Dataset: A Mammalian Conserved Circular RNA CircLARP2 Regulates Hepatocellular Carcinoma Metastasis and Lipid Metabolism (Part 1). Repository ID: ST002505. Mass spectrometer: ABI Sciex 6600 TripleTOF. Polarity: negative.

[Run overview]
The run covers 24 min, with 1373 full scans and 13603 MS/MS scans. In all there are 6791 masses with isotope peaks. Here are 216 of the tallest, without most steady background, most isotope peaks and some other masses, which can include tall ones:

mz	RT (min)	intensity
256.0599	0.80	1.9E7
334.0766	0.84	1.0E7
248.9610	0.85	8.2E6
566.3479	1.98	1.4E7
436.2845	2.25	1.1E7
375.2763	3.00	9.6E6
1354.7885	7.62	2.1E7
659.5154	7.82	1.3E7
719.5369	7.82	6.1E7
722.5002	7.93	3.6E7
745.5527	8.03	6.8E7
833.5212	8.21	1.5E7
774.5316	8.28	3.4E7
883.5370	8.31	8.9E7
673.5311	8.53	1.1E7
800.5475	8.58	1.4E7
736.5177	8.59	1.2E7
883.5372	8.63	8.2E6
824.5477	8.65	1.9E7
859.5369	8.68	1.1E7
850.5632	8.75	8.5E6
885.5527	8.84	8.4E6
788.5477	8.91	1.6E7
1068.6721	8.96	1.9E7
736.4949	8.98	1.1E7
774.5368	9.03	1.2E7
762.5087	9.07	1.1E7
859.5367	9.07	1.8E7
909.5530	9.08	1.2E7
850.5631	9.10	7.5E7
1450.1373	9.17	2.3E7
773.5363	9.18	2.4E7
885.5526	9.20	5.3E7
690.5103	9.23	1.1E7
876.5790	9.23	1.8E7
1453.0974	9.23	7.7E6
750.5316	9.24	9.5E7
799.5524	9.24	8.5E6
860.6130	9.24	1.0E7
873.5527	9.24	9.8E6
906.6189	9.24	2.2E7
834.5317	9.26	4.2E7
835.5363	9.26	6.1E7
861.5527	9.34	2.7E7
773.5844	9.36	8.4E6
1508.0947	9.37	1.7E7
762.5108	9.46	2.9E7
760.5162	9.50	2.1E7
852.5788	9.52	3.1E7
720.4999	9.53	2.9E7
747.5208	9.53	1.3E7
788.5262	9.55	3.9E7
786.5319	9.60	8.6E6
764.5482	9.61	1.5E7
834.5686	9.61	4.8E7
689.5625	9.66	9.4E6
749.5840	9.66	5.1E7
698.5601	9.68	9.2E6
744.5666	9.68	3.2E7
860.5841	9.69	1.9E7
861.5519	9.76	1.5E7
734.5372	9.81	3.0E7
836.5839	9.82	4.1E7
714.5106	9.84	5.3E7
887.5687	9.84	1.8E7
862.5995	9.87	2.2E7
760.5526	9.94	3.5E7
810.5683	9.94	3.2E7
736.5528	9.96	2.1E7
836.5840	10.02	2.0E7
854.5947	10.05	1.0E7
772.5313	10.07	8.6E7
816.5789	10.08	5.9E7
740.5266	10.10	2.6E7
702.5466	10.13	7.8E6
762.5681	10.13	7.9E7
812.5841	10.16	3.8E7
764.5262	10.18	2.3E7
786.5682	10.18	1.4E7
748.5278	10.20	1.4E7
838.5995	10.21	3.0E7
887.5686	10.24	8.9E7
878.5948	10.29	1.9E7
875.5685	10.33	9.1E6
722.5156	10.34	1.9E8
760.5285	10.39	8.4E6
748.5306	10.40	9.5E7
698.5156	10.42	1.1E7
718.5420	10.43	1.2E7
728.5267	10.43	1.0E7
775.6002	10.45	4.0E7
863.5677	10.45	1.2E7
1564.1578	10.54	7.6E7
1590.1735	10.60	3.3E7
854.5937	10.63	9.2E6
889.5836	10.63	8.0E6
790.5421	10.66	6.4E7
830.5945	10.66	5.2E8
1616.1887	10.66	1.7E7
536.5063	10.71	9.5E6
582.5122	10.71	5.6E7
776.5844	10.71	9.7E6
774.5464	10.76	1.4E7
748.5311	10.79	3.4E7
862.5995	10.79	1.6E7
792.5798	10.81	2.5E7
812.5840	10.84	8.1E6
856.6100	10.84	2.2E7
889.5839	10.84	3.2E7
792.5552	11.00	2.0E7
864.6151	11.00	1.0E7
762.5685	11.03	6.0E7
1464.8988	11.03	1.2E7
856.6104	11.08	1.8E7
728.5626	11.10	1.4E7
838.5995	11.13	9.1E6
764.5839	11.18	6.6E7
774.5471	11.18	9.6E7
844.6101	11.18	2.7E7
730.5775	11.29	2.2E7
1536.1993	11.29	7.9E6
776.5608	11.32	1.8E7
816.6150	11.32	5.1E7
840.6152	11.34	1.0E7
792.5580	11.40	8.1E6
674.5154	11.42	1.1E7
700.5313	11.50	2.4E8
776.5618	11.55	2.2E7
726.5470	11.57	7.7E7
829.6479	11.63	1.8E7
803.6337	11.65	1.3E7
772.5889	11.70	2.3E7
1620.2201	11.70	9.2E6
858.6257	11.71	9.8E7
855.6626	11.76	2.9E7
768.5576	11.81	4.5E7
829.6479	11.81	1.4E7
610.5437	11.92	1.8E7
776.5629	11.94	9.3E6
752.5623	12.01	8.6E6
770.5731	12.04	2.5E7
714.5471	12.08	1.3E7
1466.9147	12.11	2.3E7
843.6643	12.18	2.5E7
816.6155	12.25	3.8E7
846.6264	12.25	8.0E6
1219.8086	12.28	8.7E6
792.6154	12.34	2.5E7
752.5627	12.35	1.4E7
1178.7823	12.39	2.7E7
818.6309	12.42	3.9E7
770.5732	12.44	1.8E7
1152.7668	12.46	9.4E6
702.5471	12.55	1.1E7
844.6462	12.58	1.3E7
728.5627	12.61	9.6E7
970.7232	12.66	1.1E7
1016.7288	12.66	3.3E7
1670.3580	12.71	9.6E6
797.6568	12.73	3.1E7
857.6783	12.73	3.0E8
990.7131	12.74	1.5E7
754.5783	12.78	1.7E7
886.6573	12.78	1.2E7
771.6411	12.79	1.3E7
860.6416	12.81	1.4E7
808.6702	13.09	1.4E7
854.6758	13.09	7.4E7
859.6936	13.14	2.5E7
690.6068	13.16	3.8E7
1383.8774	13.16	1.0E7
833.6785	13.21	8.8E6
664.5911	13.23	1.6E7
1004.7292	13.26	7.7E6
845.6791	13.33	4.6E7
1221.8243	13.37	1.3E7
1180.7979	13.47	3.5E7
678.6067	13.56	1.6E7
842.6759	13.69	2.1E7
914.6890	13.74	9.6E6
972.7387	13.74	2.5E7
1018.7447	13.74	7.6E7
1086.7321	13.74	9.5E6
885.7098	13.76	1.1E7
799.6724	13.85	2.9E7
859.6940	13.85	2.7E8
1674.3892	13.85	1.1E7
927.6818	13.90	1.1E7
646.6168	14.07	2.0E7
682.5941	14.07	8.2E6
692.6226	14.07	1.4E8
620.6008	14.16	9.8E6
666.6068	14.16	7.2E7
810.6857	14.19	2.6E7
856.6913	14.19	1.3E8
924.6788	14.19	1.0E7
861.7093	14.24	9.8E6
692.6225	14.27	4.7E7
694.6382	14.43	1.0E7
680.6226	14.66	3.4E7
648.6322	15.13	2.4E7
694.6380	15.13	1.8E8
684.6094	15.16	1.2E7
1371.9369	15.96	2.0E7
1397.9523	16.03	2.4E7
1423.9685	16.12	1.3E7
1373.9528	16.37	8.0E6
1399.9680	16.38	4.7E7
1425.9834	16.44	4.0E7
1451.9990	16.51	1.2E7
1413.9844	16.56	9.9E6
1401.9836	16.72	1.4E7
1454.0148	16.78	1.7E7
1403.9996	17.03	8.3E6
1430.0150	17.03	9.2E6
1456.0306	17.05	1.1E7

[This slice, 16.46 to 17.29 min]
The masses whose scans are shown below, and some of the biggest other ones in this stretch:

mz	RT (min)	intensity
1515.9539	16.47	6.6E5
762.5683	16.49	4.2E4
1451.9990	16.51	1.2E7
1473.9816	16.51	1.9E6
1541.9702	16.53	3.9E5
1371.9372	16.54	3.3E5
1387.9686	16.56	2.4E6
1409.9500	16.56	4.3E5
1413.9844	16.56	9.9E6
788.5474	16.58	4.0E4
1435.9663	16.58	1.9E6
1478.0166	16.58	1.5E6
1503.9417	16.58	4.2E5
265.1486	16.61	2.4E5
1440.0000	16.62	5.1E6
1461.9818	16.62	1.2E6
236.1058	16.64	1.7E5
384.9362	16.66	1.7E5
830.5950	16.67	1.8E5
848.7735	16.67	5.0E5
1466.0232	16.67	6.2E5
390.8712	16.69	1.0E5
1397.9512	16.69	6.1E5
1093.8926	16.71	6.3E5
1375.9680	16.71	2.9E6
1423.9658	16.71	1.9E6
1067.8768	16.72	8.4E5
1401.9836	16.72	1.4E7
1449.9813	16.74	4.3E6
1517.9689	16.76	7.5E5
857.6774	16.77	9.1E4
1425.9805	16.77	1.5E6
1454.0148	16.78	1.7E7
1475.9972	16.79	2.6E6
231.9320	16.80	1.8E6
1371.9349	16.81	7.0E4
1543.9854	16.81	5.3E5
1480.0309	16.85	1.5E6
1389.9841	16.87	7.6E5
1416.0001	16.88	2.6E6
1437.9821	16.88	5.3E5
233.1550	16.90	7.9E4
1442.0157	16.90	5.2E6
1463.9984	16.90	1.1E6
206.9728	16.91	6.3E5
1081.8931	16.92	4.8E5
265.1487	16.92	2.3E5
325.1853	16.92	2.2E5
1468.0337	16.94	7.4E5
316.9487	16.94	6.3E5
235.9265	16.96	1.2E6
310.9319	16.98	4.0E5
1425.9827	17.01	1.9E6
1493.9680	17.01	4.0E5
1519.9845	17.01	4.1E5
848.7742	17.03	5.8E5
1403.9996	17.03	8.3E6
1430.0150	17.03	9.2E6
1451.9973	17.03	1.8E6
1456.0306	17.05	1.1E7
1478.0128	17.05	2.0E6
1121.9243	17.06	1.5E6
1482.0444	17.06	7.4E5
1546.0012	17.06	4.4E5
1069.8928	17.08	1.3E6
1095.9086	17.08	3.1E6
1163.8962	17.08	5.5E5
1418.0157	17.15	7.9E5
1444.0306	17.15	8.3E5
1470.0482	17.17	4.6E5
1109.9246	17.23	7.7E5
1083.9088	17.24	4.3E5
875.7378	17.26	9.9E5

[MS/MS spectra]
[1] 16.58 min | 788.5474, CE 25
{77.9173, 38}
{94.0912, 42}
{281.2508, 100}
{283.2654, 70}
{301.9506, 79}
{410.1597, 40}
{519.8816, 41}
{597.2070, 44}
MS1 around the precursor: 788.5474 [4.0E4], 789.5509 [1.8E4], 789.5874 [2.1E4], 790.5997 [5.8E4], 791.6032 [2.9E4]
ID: Ion formula probably C42H79NO10P-. Some main peaks are unassigned, so the spectrum may be mixed.

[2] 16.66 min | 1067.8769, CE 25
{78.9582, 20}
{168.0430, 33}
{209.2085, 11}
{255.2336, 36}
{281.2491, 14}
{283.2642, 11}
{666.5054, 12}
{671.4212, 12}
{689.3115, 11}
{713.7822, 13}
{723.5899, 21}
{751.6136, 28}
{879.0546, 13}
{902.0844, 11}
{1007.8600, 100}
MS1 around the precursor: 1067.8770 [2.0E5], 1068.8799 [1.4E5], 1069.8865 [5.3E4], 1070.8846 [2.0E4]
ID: Ion formula probably C62H120N2O9P-.

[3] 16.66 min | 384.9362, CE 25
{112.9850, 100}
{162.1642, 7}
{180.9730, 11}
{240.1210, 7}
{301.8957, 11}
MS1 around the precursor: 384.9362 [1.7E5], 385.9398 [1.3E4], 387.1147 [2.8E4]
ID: Likely salt cluster ion: C6O6F9Na2-. This scan alone may not settle the call. Estimated probability 0.94.

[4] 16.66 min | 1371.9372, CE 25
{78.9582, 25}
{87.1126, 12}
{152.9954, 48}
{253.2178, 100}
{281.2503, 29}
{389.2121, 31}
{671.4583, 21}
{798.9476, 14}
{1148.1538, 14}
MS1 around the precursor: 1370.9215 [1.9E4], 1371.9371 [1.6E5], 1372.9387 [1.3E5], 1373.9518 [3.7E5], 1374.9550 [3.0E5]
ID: Ion formula probably C75H137O17P2-. This scan alone may not settle the call. Estimated probability 0.72.
Fragment ions:
  389.2121 C19H34O6P-
  281.2503 C18H33O2-
  253.2178 C16H29O2-
  152.9954 C3H6O5P-

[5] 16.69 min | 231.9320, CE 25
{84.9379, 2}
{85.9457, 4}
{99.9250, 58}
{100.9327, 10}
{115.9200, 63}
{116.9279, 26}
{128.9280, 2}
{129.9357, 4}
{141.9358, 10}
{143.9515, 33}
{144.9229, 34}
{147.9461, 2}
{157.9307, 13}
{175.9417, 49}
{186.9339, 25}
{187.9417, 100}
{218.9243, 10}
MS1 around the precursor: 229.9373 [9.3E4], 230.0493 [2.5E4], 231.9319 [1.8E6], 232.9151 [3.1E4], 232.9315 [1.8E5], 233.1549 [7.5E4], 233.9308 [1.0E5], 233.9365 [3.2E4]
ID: Reads as inorganic or metal-containing ion. Estimated probability 0.80.

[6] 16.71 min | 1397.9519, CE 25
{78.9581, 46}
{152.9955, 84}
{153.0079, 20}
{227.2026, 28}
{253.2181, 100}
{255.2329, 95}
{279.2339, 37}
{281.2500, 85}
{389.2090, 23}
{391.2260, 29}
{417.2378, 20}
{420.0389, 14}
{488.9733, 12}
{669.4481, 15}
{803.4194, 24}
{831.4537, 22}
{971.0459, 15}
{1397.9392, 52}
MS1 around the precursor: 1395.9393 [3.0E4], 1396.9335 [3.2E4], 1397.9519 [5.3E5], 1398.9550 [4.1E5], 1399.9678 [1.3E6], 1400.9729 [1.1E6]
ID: Ion formula probably C77H139O17P2-. This scan alone may not settle the call. Estimated probability 0.75.
Fragment ions:
  1397.9392 precursor
  420.0389 C15H18O10P2-•
  391.2260 C19H36O6P-
  281.2500 C18H33O2-
  279.2339 C18H31O2-
  255.2329 C16H31O2-
  253.2181 C16H29O2-
  227.2026 C14H27O2-
  152.9955 C3H6O5P-

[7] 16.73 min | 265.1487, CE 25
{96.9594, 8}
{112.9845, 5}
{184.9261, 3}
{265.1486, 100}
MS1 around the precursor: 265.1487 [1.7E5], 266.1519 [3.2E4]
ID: Ion formula probably C12H25O4S-. This scan alone may not settle the call.

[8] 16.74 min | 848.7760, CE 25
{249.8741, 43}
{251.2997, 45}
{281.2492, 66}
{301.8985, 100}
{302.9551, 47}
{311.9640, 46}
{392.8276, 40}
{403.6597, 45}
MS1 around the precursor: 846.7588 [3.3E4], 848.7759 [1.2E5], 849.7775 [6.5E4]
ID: Ion formula probably C53H102NO6-. This scan alone may not settle the call. Some main peaks are unassigned, so the spectrum may be mixed.

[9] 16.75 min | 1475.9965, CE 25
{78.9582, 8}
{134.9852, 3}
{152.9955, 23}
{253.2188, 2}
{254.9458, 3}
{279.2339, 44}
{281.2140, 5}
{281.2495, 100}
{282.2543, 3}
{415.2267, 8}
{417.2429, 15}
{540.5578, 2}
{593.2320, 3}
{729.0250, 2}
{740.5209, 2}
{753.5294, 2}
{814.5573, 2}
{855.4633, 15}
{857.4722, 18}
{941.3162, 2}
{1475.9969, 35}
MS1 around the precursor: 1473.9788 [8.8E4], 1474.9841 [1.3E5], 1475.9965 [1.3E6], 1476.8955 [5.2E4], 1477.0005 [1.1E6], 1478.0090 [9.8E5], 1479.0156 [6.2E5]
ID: Ion formula probably C83H145O17P2-. Estimated probability 0.64.
Fragment ions:
  1475.9969 precursor
  417.2429 C21H38O6P-
  415.2267 C21H36O6P-
  281.2495 C18H33O2-
  279.2339 C18H31O2-
  152.9955 C3H6O5P-

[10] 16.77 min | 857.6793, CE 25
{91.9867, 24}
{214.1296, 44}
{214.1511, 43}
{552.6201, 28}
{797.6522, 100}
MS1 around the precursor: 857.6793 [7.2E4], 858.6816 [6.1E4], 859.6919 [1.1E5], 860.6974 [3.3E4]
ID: Ion formula probably C48H94N2O8P-. This scan alone may not settle the call.

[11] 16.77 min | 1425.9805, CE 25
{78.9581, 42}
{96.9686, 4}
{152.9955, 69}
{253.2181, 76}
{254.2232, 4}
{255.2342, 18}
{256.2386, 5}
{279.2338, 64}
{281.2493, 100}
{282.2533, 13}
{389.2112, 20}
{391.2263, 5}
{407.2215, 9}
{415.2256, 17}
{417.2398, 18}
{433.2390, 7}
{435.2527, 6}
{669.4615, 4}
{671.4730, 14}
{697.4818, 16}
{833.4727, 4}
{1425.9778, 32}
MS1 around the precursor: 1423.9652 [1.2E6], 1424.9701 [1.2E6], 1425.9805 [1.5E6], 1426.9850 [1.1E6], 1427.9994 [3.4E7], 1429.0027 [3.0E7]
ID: Ion formula probably C79H143O17P2-. Estimated probability 0.69. Likely class: Glycerophospholipids.
Fragment ions:
  1425.9778 precursor
  435.2527 C21H40O7P-
  433.2390 C28H33O4-
  415.2256 C21H36O6P-
  407.2215 C19H36O7P-
  391.2263 C19H36O6P-
  389.2112 C19H34O6P-
  281.2493 C18H33O2-
  279.2338 C18H31O2-
  255.2342 C16H31O2-
  253.2181 C16H29O2-
  152.9955 C3H6O5P-

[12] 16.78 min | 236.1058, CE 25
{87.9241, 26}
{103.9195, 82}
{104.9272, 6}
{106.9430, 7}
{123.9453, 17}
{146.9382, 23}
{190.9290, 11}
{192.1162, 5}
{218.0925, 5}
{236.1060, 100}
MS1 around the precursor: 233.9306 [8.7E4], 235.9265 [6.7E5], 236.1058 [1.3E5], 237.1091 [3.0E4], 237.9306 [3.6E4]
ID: Reads as inorganic or metal-containing ion. Estimated probability 0.80. The spectrum may be mixed.

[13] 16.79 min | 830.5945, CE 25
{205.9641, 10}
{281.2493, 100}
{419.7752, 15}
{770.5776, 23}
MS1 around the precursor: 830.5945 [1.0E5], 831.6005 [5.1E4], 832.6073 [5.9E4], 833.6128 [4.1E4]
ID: Probably PC 36:2, C44H84NO8P, as [M+HCOO]-. Estimated probability 0.81.
Fragment ions:
  281.2493 C18H33O2-

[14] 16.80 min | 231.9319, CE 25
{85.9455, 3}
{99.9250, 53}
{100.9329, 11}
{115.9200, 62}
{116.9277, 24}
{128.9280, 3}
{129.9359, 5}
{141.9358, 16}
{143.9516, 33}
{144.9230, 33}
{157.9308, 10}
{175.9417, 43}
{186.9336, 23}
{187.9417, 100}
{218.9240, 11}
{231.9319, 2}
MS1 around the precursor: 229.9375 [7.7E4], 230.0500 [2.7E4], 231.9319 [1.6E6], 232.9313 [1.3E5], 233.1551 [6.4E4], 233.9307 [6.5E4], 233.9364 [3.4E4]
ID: Reads as inorganic or metal-containing ion. Estimated probability 0.80.

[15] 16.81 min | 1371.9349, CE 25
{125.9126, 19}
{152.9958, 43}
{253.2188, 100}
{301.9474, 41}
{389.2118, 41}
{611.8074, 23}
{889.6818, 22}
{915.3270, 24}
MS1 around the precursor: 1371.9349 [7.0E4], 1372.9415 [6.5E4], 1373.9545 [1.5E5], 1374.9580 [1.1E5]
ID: Ion formula probably C75H137O17P2-. This scan alone may not settle the call. Estimated probability 0.72.
Fragment ions:
  889.6818 C53H93O10-
  389.2118 C19H34O6P-
  253.2188 C16H29O2-
  152.9958 C3H6O5P-

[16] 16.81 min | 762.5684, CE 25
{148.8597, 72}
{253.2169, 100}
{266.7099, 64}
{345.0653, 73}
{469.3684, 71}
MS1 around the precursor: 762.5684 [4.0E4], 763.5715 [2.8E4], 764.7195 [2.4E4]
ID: Ion formula probably C41H81NO9P-.

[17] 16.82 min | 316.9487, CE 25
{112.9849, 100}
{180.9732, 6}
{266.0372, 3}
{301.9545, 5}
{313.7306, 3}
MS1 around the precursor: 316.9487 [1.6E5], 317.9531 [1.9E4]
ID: Reads as inorganic or metal-containing ion. Estimated probability 0.65.

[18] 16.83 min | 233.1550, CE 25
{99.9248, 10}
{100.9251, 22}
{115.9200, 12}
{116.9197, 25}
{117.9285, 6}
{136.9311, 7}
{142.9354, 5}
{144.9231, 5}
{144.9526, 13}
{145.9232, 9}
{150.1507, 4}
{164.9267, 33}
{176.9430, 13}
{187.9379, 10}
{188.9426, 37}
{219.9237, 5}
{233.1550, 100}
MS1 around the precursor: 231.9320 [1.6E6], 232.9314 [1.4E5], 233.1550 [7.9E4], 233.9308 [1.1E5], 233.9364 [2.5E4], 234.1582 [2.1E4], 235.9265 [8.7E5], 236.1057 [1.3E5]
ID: Reads as inorganic or metal-containing ion. Estimated probability 0.80. The spectrum may be mixed.

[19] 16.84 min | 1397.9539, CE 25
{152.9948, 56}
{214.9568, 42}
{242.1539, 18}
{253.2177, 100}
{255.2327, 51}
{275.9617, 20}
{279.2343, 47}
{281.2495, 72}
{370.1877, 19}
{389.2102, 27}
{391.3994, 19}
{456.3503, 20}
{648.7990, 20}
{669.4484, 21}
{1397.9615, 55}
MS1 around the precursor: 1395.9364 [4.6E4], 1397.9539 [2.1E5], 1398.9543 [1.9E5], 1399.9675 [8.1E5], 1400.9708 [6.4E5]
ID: Ion formula probably C77H139O17P2-. Estimated probability 0.77.
Fragment ions:
  1397.9615 precursor
  389.2102 C19H34O6P-
  281.2495 C18H33O2-
  279.2343 C18H31O2-
  255.2327 C16H31O2-
  253.2177 C16H29O2-

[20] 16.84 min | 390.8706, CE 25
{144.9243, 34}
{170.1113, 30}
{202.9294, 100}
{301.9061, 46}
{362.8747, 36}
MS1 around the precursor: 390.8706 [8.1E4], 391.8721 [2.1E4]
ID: Reads as inorganic or metal-containing ion. Estimated probability 0.80.

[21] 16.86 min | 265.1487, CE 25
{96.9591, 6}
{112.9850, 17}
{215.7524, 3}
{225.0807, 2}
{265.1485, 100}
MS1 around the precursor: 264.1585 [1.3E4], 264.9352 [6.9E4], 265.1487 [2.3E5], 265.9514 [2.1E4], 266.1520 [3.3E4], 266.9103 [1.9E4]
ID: Ion formula probably C12H25O4S-. This scan alone may not settle the call.

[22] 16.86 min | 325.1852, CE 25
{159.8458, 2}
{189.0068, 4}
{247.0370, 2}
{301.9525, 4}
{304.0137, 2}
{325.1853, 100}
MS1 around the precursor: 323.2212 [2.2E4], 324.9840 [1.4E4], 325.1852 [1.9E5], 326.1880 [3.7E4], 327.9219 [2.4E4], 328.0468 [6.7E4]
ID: Ion formula probably C20H26N2P-. Possibly formed in the source.

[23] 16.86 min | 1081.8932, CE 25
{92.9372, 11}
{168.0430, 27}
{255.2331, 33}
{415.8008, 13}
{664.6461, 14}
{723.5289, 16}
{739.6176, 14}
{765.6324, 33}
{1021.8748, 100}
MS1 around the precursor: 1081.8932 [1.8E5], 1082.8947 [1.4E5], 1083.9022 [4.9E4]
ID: Composition C63H122N2O9P-; not identified further.

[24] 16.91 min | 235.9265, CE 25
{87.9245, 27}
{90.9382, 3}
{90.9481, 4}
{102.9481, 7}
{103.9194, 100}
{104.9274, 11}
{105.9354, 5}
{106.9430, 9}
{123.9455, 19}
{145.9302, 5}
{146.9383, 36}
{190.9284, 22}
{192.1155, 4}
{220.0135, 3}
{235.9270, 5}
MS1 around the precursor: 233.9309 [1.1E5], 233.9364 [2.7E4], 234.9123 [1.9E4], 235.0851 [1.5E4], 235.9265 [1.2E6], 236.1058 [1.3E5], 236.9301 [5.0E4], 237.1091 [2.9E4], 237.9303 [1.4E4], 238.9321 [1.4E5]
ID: Reads as inorganic or metal-containing ion. Estimated probability 0.80.

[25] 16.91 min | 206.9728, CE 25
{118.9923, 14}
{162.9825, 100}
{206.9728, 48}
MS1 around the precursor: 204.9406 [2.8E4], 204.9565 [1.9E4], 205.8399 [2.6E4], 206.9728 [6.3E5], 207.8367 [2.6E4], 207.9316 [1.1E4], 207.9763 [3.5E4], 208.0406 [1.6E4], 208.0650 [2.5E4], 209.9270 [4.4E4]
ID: Reads as inorganic or metal-containing ion. Estimated probability 0.80.

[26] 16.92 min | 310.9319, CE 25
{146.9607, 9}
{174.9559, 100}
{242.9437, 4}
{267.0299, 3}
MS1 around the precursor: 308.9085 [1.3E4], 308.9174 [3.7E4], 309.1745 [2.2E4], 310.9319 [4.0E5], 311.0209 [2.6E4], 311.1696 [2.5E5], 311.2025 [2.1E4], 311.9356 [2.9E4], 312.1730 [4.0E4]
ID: Reads as inorganic or metal-containing ion. Estimated probability 0.80.

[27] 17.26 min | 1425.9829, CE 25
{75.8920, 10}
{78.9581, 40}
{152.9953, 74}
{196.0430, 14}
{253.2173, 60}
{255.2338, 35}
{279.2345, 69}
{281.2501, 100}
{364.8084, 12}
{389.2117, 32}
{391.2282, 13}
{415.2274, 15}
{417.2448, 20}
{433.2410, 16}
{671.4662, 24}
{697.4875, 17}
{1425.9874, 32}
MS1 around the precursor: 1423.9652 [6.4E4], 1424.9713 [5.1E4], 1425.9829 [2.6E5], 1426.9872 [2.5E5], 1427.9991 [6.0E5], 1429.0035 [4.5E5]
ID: Ion formula probably C79H143O17P2-. Estimated probability 0.69. Likely class: Glycerophospholipids.
Fragment ions:
  1425.9874 precursor
  417.2448 C28H33O3-
  415.2274 C21H36O6P-
  391.2282 C26H31O3-
  389.2117 C19H34O6P-
  281.2501 C18H33O2-
  279.2345 C18H31O2-
  255.2338 C16H31O2-
  253.2173 C16H29O2-
  152.9953 C3H6O5P-

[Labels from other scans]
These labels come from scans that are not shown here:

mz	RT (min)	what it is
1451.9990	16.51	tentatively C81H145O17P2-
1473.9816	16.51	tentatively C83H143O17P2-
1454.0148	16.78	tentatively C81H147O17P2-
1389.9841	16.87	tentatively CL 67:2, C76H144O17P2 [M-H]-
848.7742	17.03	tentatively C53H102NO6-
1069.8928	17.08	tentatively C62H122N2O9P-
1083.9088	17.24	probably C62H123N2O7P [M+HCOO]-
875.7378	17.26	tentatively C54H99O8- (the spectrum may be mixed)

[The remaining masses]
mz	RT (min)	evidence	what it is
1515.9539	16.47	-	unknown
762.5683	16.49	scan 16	tentatively C41H81NO9P-
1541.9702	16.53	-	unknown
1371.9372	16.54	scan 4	tentatively C75H137O17P2-
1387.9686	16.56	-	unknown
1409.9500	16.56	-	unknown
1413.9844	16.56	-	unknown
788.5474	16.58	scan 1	tentatively C42H79NO10P- (the spectrum may be mixed)
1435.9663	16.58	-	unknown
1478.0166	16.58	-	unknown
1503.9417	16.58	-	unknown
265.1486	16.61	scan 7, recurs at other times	tentatively C12H25O4S- (perhaps background, or a peak's tail)
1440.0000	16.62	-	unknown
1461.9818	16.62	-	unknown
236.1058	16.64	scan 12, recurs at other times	probably an inorganic or metal-containing ion (perhaps background, or a peak's tail)
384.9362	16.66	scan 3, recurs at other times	probably a salt cluster ion (perhaps background, or a peak's tail)
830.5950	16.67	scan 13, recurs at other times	likely PC 36:2, C44H84NO8P [M+HCOO]- (perhaps background, or a peak's tail)
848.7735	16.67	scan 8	tentatively C53H102NO6- (the spectrum may be mixed)
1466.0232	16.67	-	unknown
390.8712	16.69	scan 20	probably an inorganic or metal-containing ion
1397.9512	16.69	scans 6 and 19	tentatively C77H139O17P2-
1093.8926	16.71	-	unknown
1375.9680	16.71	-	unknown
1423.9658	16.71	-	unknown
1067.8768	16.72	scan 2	tentatively C62H120N2O9P-
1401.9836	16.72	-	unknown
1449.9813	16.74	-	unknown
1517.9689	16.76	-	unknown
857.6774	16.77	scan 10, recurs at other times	tentatively C48H94N2O8P- (perhaps background, or a peak's tail)
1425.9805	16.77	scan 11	tentatively C79H143O17P2-
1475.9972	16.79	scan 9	tentatively C83H145O17P2-
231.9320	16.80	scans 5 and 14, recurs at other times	probably an inorganic or metal-containing ion (perhaps background, or a peak's tail)
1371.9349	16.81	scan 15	tentatively C75H137O17P2-
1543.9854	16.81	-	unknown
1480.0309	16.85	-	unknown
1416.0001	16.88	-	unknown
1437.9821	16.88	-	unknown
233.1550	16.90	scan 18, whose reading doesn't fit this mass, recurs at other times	unknown (perhaps background, or a peak's tail)
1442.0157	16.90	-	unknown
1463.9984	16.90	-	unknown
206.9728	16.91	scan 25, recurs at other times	probably an inorganic or metal-containing ion (perhaps background, or a peak's tail)
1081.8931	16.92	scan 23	probably C63H122N2O9P-
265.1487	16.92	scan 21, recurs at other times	tentatively C12H25O4S- (perhaps background, or a peak's tail)
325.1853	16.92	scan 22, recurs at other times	tentatively C20H26N2P- (perhaps background, or a peak's tail)
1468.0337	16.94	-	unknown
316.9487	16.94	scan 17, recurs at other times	probably an inorganic or metal-containing ion (perhaps background, or a peak's tail)
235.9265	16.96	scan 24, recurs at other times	probably an inorganic or metal-containing ion (perhaps background, or a peak's tail)
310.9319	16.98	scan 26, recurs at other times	probably an inorganic or metal-containing ion (perhaps background, or a peak's tail)
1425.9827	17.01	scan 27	tentatively C79H143O17P2-
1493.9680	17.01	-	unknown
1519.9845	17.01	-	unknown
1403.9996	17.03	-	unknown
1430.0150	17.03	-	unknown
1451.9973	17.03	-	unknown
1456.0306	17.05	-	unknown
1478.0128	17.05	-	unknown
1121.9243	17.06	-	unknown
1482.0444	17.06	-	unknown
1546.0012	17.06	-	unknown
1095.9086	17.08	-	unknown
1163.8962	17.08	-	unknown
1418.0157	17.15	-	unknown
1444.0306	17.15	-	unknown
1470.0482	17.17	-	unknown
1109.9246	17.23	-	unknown